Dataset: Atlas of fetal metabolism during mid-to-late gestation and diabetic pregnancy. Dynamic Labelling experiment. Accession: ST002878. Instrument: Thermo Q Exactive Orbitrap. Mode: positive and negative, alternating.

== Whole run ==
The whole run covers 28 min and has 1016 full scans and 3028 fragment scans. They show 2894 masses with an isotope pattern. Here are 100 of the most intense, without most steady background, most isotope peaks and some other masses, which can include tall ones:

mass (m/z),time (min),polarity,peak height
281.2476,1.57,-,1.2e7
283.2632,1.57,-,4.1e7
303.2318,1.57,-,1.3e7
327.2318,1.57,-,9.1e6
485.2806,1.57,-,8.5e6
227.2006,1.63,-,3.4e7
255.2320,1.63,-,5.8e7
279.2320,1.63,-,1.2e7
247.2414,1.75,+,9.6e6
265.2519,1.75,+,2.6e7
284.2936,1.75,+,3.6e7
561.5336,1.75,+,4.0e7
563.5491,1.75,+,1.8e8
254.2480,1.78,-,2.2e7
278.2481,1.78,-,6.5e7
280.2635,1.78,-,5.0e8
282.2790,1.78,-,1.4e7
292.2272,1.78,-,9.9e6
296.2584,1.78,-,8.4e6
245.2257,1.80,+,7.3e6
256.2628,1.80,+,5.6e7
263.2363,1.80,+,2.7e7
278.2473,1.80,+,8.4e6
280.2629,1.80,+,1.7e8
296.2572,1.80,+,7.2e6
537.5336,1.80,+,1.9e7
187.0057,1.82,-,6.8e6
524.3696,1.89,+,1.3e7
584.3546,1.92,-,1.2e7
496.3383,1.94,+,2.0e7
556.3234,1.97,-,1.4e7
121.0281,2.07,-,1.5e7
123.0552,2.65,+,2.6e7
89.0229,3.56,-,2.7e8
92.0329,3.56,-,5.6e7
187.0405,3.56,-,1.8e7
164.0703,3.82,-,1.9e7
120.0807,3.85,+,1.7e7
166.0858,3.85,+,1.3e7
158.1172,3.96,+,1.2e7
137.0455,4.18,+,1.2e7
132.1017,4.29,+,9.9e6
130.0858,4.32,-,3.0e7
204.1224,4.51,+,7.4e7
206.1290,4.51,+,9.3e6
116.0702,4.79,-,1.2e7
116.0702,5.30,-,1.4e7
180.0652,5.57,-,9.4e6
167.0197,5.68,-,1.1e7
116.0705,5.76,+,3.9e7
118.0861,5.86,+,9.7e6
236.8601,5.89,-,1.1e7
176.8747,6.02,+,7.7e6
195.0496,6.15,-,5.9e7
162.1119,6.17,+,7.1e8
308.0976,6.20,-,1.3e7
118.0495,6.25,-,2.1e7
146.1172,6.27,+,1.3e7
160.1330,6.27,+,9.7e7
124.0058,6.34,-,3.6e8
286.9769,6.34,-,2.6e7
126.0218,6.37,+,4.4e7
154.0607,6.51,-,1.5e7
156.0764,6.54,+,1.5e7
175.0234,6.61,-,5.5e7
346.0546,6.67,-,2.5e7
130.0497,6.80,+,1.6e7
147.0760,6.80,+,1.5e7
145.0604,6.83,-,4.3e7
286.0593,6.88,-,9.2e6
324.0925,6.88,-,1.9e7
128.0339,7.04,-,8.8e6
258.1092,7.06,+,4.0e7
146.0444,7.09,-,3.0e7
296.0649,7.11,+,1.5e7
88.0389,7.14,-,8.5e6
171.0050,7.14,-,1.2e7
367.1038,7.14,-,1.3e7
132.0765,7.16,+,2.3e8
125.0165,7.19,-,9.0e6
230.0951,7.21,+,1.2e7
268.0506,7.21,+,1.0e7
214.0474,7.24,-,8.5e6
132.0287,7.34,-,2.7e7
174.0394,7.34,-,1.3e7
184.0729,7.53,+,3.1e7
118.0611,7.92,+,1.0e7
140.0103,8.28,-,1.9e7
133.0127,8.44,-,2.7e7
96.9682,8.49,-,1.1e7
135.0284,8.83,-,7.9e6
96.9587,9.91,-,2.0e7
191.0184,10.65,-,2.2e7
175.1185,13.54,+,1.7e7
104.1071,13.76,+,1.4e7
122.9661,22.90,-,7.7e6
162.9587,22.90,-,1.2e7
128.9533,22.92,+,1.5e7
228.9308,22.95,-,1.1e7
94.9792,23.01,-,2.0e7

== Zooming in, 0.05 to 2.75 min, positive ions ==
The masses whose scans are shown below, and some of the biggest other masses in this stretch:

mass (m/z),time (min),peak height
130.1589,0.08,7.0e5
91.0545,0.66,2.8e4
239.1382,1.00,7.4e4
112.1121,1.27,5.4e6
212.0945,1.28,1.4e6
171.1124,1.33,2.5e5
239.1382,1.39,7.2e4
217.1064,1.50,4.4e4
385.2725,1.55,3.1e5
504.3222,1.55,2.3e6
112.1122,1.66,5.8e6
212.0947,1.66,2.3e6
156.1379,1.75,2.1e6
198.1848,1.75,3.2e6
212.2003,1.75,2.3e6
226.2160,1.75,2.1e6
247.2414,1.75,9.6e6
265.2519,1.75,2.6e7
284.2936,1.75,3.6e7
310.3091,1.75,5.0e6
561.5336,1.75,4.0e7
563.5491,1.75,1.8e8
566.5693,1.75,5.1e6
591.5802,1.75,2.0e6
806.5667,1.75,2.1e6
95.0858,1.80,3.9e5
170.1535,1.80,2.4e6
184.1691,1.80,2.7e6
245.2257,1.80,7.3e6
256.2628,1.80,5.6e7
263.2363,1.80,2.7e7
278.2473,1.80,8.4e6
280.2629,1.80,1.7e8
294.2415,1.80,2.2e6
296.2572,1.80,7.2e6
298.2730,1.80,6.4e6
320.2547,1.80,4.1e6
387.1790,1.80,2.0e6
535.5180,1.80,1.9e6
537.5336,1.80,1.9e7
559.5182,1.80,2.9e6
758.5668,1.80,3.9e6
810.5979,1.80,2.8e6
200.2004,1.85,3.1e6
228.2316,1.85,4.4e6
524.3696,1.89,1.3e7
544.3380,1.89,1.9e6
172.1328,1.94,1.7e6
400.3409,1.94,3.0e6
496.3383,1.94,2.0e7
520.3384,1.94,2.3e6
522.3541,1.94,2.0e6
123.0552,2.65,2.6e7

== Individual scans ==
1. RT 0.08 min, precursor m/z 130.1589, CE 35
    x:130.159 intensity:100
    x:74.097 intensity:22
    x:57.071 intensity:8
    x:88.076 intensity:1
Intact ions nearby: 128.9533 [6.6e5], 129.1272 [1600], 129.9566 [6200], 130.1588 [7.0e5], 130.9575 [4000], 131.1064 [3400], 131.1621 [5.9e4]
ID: Composition C8H20N+; not identified further. (p = 1.00) Likely class: Organonitrogen compounds.

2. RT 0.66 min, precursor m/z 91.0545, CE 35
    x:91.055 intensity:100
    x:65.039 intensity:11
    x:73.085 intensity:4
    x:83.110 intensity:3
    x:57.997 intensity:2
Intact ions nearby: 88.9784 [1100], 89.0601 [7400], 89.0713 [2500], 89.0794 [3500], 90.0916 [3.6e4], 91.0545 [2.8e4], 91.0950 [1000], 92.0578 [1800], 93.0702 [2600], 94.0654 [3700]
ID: Composition C7H7+; not identified further. May be an in-source fragment. (p = 0.92)

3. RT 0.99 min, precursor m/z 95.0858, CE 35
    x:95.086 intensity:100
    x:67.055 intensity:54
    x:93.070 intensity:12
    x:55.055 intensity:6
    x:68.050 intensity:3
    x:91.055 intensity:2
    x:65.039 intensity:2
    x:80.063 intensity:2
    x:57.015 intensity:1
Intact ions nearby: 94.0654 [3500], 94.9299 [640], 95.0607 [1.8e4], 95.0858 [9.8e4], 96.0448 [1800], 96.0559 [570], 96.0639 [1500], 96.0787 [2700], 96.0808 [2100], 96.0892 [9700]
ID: Assigned ions: 67.055 C5H7+, 55.055 C4H7+. Composition C7H11+; not identified further. (p = 1.00)

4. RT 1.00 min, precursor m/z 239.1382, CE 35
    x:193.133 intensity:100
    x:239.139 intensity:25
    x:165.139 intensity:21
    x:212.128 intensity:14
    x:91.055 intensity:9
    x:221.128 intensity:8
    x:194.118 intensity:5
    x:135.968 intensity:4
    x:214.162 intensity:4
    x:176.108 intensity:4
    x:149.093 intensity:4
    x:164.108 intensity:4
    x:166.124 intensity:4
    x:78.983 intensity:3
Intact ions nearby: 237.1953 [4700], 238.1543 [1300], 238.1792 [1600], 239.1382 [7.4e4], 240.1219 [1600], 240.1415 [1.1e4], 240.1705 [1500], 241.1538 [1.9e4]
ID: Fragments: 221.128 C12H17N2O2+, 212.128 C11H18NO3+, 194.118 C11H16NO2+, 193.133 C11H17N2O+, 165.139 C10H17N2+, 91.055 C7H7+. Composition C12H19N2O3+; not identified further. (p = 0.98). Likely class: Carboxylic acids and derivatives.
Structure candidates for C12H18N2O3 [M+H]+, most likely first: O=C(O)C1C2CNCC(C2)C2CCCC(=O)N21 0.04; 2-amino-6-(2-formyl-5-methylpyrrol-1-yl)hexanoic acid, Cc1ccc(C=O)n1CCCCC(N)C(=O)O (in silico) 0.04; O=C(O)C1CC2(CN1)CC1(CCCC1)NC2=O 0.03; something else 0.89

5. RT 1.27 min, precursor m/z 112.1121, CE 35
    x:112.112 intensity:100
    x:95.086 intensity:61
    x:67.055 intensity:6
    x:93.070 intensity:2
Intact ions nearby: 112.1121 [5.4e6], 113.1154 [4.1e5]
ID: Fragments: 95.086 C7H11+, 67.055 C5H7+. Composition C7H14N+; not identified further. (p = 1.00)

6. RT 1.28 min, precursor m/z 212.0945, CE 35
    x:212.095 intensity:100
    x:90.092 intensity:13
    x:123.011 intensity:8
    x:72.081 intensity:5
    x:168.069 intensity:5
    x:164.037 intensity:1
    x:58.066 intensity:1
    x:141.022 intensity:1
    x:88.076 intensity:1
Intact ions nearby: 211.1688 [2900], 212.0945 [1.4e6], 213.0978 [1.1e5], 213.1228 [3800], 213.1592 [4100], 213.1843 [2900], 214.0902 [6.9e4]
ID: Composition C7H18NO4S+; not identified further. (p = 1.00) Likely class: Organic sulfonic acids and derivatives.

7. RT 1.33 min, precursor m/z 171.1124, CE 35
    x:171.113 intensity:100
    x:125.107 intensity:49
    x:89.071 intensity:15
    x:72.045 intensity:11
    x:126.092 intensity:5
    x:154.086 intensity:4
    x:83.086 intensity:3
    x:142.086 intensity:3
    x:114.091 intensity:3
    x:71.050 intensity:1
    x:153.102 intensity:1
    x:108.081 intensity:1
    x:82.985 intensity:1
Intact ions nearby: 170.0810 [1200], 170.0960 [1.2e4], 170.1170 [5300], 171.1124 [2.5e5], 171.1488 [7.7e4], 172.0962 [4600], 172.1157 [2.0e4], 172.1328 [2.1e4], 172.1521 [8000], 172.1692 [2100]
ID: Fragment formulas: 126.092 C7H12NO+, 125.107 C7H13N2+, 89.071 C3H9N2O+, 72.045 C3H6NO+. Composition C8H15N2O2+; not identified further. (p = 0.99)

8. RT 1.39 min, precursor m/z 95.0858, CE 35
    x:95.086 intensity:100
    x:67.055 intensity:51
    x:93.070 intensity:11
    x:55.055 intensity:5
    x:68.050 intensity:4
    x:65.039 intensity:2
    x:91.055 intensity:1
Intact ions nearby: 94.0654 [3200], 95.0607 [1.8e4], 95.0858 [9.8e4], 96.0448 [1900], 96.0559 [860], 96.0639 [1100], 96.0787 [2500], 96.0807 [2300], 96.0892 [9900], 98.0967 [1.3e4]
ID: Composition C7H11+; not identified further. (p = 1.00)

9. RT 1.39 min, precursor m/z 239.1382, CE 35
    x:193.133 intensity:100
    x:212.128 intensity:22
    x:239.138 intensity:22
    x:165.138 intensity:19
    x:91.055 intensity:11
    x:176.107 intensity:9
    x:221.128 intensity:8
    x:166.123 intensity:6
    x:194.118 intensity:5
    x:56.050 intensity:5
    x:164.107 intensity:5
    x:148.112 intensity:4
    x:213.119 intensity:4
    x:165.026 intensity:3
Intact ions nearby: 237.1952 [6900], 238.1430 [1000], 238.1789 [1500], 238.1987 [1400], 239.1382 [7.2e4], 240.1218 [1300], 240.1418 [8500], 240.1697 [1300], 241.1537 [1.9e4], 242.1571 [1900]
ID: Composition C12H19N2O3+; not identified further. (p = 0.98). Likely class: Carboxylic acids and derivatives.
Structure candidates for C12H18N2O3 [M+H]+, most likely first: O=C(O)C1C2CNCC(C2)C2CCCC(=O)N21 0.04; 2-amino-6-(2-formyl-5-methylpyrrol-1-yl)hexanoic acid, Cc1ccc(C=O)n1CCCCC(N)C(=O)O (in silico) 0.04; O=C(O)C1CC2(CN1)CC1(CCCC1)NC2=O 0.03; something else 0.89

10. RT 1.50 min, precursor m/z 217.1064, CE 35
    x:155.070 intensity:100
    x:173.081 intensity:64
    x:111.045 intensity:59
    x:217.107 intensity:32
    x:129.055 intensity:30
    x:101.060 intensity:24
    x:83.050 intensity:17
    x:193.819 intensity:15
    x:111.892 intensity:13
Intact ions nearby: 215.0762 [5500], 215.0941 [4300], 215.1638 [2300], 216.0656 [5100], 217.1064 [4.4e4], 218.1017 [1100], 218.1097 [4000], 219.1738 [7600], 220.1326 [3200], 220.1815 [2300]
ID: Assigned ions: 173.081 C8H13O4+, 155.070 C8H11O3+. Ion C10H17O5+, likely [M+H]+ of C10H16O5; structure open. (p = 0.80)

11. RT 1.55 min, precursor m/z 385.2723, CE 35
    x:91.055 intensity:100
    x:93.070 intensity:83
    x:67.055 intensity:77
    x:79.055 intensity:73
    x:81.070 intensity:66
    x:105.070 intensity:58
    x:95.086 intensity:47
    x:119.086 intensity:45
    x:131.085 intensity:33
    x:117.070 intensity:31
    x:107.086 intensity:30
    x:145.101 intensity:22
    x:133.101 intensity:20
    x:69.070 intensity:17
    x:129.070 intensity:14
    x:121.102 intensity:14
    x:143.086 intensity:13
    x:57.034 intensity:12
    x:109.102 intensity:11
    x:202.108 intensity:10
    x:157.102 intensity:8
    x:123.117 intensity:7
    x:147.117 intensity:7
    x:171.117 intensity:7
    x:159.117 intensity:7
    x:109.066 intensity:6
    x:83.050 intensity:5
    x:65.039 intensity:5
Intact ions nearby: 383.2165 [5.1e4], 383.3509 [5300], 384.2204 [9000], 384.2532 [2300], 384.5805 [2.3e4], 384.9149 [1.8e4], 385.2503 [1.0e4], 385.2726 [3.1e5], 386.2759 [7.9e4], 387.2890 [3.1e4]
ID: Composition C25H37O3+; not identified further. (p = 0.99)

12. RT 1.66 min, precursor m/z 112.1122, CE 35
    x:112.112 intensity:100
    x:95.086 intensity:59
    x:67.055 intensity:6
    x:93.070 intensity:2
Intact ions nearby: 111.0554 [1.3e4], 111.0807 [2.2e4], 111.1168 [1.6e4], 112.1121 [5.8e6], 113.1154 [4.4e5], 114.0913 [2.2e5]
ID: Composition C7H14N+; not identified further. (p = 1.00)

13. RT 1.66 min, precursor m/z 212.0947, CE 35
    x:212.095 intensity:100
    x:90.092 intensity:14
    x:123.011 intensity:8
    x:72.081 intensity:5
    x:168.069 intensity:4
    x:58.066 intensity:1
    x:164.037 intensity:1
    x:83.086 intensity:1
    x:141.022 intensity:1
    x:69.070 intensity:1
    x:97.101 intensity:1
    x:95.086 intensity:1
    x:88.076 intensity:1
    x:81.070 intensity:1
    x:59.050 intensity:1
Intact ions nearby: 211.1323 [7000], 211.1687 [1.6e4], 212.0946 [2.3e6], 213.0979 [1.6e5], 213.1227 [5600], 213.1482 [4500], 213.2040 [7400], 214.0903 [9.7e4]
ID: Composition C7H18NO4S+; not identified further. (p = 1.00) Likely class: Organic sulfonic acids and derivatives.

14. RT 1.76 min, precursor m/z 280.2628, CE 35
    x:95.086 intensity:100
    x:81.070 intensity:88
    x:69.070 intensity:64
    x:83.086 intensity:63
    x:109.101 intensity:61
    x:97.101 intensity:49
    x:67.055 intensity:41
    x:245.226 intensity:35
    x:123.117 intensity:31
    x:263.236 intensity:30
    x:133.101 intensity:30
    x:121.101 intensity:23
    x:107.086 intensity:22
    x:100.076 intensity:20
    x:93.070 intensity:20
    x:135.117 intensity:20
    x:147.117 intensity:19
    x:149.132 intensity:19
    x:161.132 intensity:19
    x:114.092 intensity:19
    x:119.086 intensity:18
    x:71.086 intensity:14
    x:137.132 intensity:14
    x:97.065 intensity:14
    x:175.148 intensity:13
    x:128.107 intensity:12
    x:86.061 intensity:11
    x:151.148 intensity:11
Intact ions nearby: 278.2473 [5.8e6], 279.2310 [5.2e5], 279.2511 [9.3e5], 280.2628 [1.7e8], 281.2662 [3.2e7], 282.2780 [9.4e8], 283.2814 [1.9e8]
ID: Neutral losses: NH3 to 263.236, H2O + NH3 to 245.226. A weak lead: FA 18:2 amide, C18H33NO, [M+H]+. (p = 0.66)

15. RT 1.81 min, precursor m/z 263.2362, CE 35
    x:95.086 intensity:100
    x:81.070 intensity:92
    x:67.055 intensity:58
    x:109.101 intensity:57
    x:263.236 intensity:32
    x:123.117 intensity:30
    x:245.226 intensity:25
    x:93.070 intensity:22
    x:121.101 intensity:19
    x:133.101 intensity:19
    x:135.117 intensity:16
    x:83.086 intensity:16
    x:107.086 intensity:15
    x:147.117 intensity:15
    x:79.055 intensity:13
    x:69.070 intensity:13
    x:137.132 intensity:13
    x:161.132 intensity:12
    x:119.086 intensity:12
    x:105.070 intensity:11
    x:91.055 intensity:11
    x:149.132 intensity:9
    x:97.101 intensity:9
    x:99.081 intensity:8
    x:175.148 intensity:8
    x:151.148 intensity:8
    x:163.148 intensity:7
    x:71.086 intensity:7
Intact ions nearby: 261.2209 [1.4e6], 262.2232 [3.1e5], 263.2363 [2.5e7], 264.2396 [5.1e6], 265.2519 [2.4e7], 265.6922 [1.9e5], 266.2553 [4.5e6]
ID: Comes out with scan 14, and the two masses fit one molecule, C18H33NO, as [M+H]+ there and [M+H-NH3]+ here. That would make the ion C18H31O+.

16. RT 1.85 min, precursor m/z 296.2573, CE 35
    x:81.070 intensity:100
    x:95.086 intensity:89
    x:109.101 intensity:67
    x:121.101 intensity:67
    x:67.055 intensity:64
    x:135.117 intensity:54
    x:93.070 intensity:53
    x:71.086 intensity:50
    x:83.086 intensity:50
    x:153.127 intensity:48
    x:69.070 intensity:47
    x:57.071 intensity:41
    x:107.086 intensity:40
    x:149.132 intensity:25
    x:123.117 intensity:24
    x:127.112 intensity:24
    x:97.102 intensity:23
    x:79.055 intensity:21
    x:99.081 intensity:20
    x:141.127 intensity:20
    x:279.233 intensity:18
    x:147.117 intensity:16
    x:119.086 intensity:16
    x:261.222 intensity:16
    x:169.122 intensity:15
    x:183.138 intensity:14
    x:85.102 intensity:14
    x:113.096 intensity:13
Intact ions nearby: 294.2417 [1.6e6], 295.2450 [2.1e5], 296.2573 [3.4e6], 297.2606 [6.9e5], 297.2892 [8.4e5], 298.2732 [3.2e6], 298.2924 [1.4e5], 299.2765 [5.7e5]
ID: Peaks explained: 95.086 C7H11+, 81.070 C6H9+. Composition C18H34NO2+; not identified further. (p = 0.98)

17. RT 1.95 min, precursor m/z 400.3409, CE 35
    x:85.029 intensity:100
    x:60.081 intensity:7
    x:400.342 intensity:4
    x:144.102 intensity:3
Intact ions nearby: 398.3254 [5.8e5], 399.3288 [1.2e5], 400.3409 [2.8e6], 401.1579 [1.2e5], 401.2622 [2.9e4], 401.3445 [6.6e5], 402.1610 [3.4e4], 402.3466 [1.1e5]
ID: Fragments: 85.029 C4H5O2+, 60.081 C3H10N+. Composition C23H46NO4+; not identified further. (p = 1.00) Likely class: Fatty Acyls.

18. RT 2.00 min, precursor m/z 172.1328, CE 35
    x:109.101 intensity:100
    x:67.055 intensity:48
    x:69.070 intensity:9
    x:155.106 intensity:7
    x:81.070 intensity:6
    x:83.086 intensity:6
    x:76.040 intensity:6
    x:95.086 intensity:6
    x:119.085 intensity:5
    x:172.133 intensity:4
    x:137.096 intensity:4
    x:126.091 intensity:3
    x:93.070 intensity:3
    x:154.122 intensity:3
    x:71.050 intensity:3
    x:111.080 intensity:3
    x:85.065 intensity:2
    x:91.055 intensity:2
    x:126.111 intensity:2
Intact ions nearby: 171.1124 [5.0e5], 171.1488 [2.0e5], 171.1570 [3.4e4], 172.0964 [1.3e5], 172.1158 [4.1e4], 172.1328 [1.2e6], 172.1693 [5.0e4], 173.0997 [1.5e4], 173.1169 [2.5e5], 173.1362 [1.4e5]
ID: Assigned product ions: 155.106 C9H15O2+, 109.101 C8H13+, 83.086 C6H11+, 81.070 C6H9+, 69.070 C5H9+, 67.055 C5H7+. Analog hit: FA 9:2 | [M+H]+ | delta +17.0265 | +H3N. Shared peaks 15, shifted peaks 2. That gives C9H18NO2+. Suggests ammonia added, most simply the ammonium adduct of the same compound. The formula is firmer than the structure.

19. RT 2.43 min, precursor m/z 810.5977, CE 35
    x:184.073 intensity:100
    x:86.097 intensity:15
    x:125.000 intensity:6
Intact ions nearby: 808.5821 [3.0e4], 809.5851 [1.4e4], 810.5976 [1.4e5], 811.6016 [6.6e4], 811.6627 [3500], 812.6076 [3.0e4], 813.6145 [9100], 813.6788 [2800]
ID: Lipid: PC 38:4 (C46H84NO8P, [M+H]+). Sum composition; the individual chains are not resolved.

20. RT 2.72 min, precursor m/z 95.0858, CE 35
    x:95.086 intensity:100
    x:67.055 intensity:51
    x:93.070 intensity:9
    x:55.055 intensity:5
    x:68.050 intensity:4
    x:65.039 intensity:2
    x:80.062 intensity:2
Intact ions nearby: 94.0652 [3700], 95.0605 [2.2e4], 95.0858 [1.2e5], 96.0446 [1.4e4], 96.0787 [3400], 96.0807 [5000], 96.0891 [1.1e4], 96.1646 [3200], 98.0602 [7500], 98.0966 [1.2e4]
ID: Composition C7H11+; not identified further. May be an in-source fragment. (p = 1.00)

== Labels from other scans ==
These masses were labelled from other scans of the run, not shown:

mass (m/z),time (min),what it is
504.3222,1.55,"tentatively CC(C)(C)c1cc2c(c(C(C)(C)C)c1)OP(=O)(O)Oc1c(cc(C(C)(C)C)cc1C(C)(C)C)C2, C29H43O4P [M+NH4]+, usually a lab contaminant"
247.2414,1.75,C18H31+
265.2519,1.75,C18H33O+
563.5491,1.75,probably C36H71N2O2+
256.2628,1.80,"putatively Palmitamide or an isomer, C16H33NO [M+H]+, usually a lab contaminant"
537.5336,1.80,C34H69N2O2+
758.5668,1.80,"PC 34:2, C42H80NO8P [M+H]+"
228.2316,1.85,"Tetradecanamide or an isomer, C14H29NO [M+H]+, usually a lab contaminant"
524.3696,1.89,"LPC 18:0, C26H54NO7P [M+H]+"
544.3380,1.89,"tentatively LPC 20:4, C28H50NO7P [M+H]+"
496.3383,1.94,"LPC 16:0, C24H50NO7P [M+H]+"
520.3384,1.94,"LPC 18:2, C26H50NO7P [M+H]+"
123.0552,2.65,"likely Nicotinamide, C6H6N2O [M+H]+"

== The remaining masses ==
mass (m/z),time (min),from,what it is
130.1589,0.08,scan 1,C8H20N+
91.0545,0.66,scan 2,probably C7H7+
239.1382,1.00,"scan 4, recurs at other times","C12H19N2O3+ (perhaps background, or a peak's tail)"
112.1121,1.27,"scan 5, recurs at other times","C7H14N+ (perhaps background, or a peak's tail)"
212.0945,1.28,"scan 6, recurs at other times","C7H18NO4S+ (perhaps background, or a peak's tail)"
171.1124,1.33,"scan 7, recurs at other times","C8H15N2O2+ (perhaps background, or a peak's tail)"
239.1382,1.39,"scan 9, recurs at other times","C12H19N2O3+ (perhaps background, or a peak's tail)"
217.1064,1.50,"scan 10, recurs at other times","probably C10H16O5 [M+H]+ (perhaps background, or a peak's tail)"
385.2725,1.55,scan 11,C25H37O3+
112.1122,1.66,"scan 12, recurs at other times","C7H14N+ (perhaps background, or a peak's tail)"
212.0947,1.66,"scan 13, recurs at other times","C7H18NO4S+ (perhaps background, or a peak's tail)"
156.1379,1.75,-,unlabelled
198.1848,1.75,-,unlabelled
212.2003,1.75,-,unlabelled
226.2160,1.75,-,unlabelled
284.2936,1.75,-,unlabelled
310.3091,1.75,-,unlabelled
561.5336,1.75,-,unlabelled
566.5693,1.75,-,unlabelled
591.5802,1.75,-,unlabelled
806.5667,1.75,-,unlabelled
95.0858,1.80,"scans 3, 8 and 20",C7H11+
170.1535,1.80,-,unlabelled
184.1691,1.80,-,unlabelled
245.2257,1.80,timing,probably an in-source fragment of the molecule that gives 280.2629 (tentatively FA 18:2 amide)
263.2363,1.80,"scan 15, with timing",probably [M+H-NH3]+ of the molecule that gives 280.2629 (tentatively FA 18:2 amide)
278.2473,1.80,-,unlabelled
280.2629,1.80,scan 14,"tentatively FA 18:2 amide, C18H33NO [M+H]+"
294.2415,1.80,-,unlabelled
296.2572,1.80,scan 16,C18H34NO2+
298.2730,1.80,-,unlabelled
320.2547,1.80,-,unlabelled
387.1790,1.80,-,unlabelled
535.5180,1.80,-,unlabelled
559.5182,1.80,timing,probably [2M+H]+ of the molecule that gives 280.2629 (tentatively FA 18:2 amide)
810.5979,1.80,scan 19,"PC 38:4, C46H84NO8P [M+H]+"
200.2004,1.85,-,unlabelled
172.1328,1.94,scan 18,C9H18NO2+
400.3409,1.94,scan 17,C23H46NO4+
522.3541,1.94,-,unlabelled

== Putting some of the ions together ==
- At 1.80 min, 4 masses probably come from one molecule, tentatively FA 18:2 amide (C18H33NO): 280.2629 [M+H]+, 559.5182 [2M+H]+, 263.2363 [M+H-NH3]+ and 245.2257 fragment.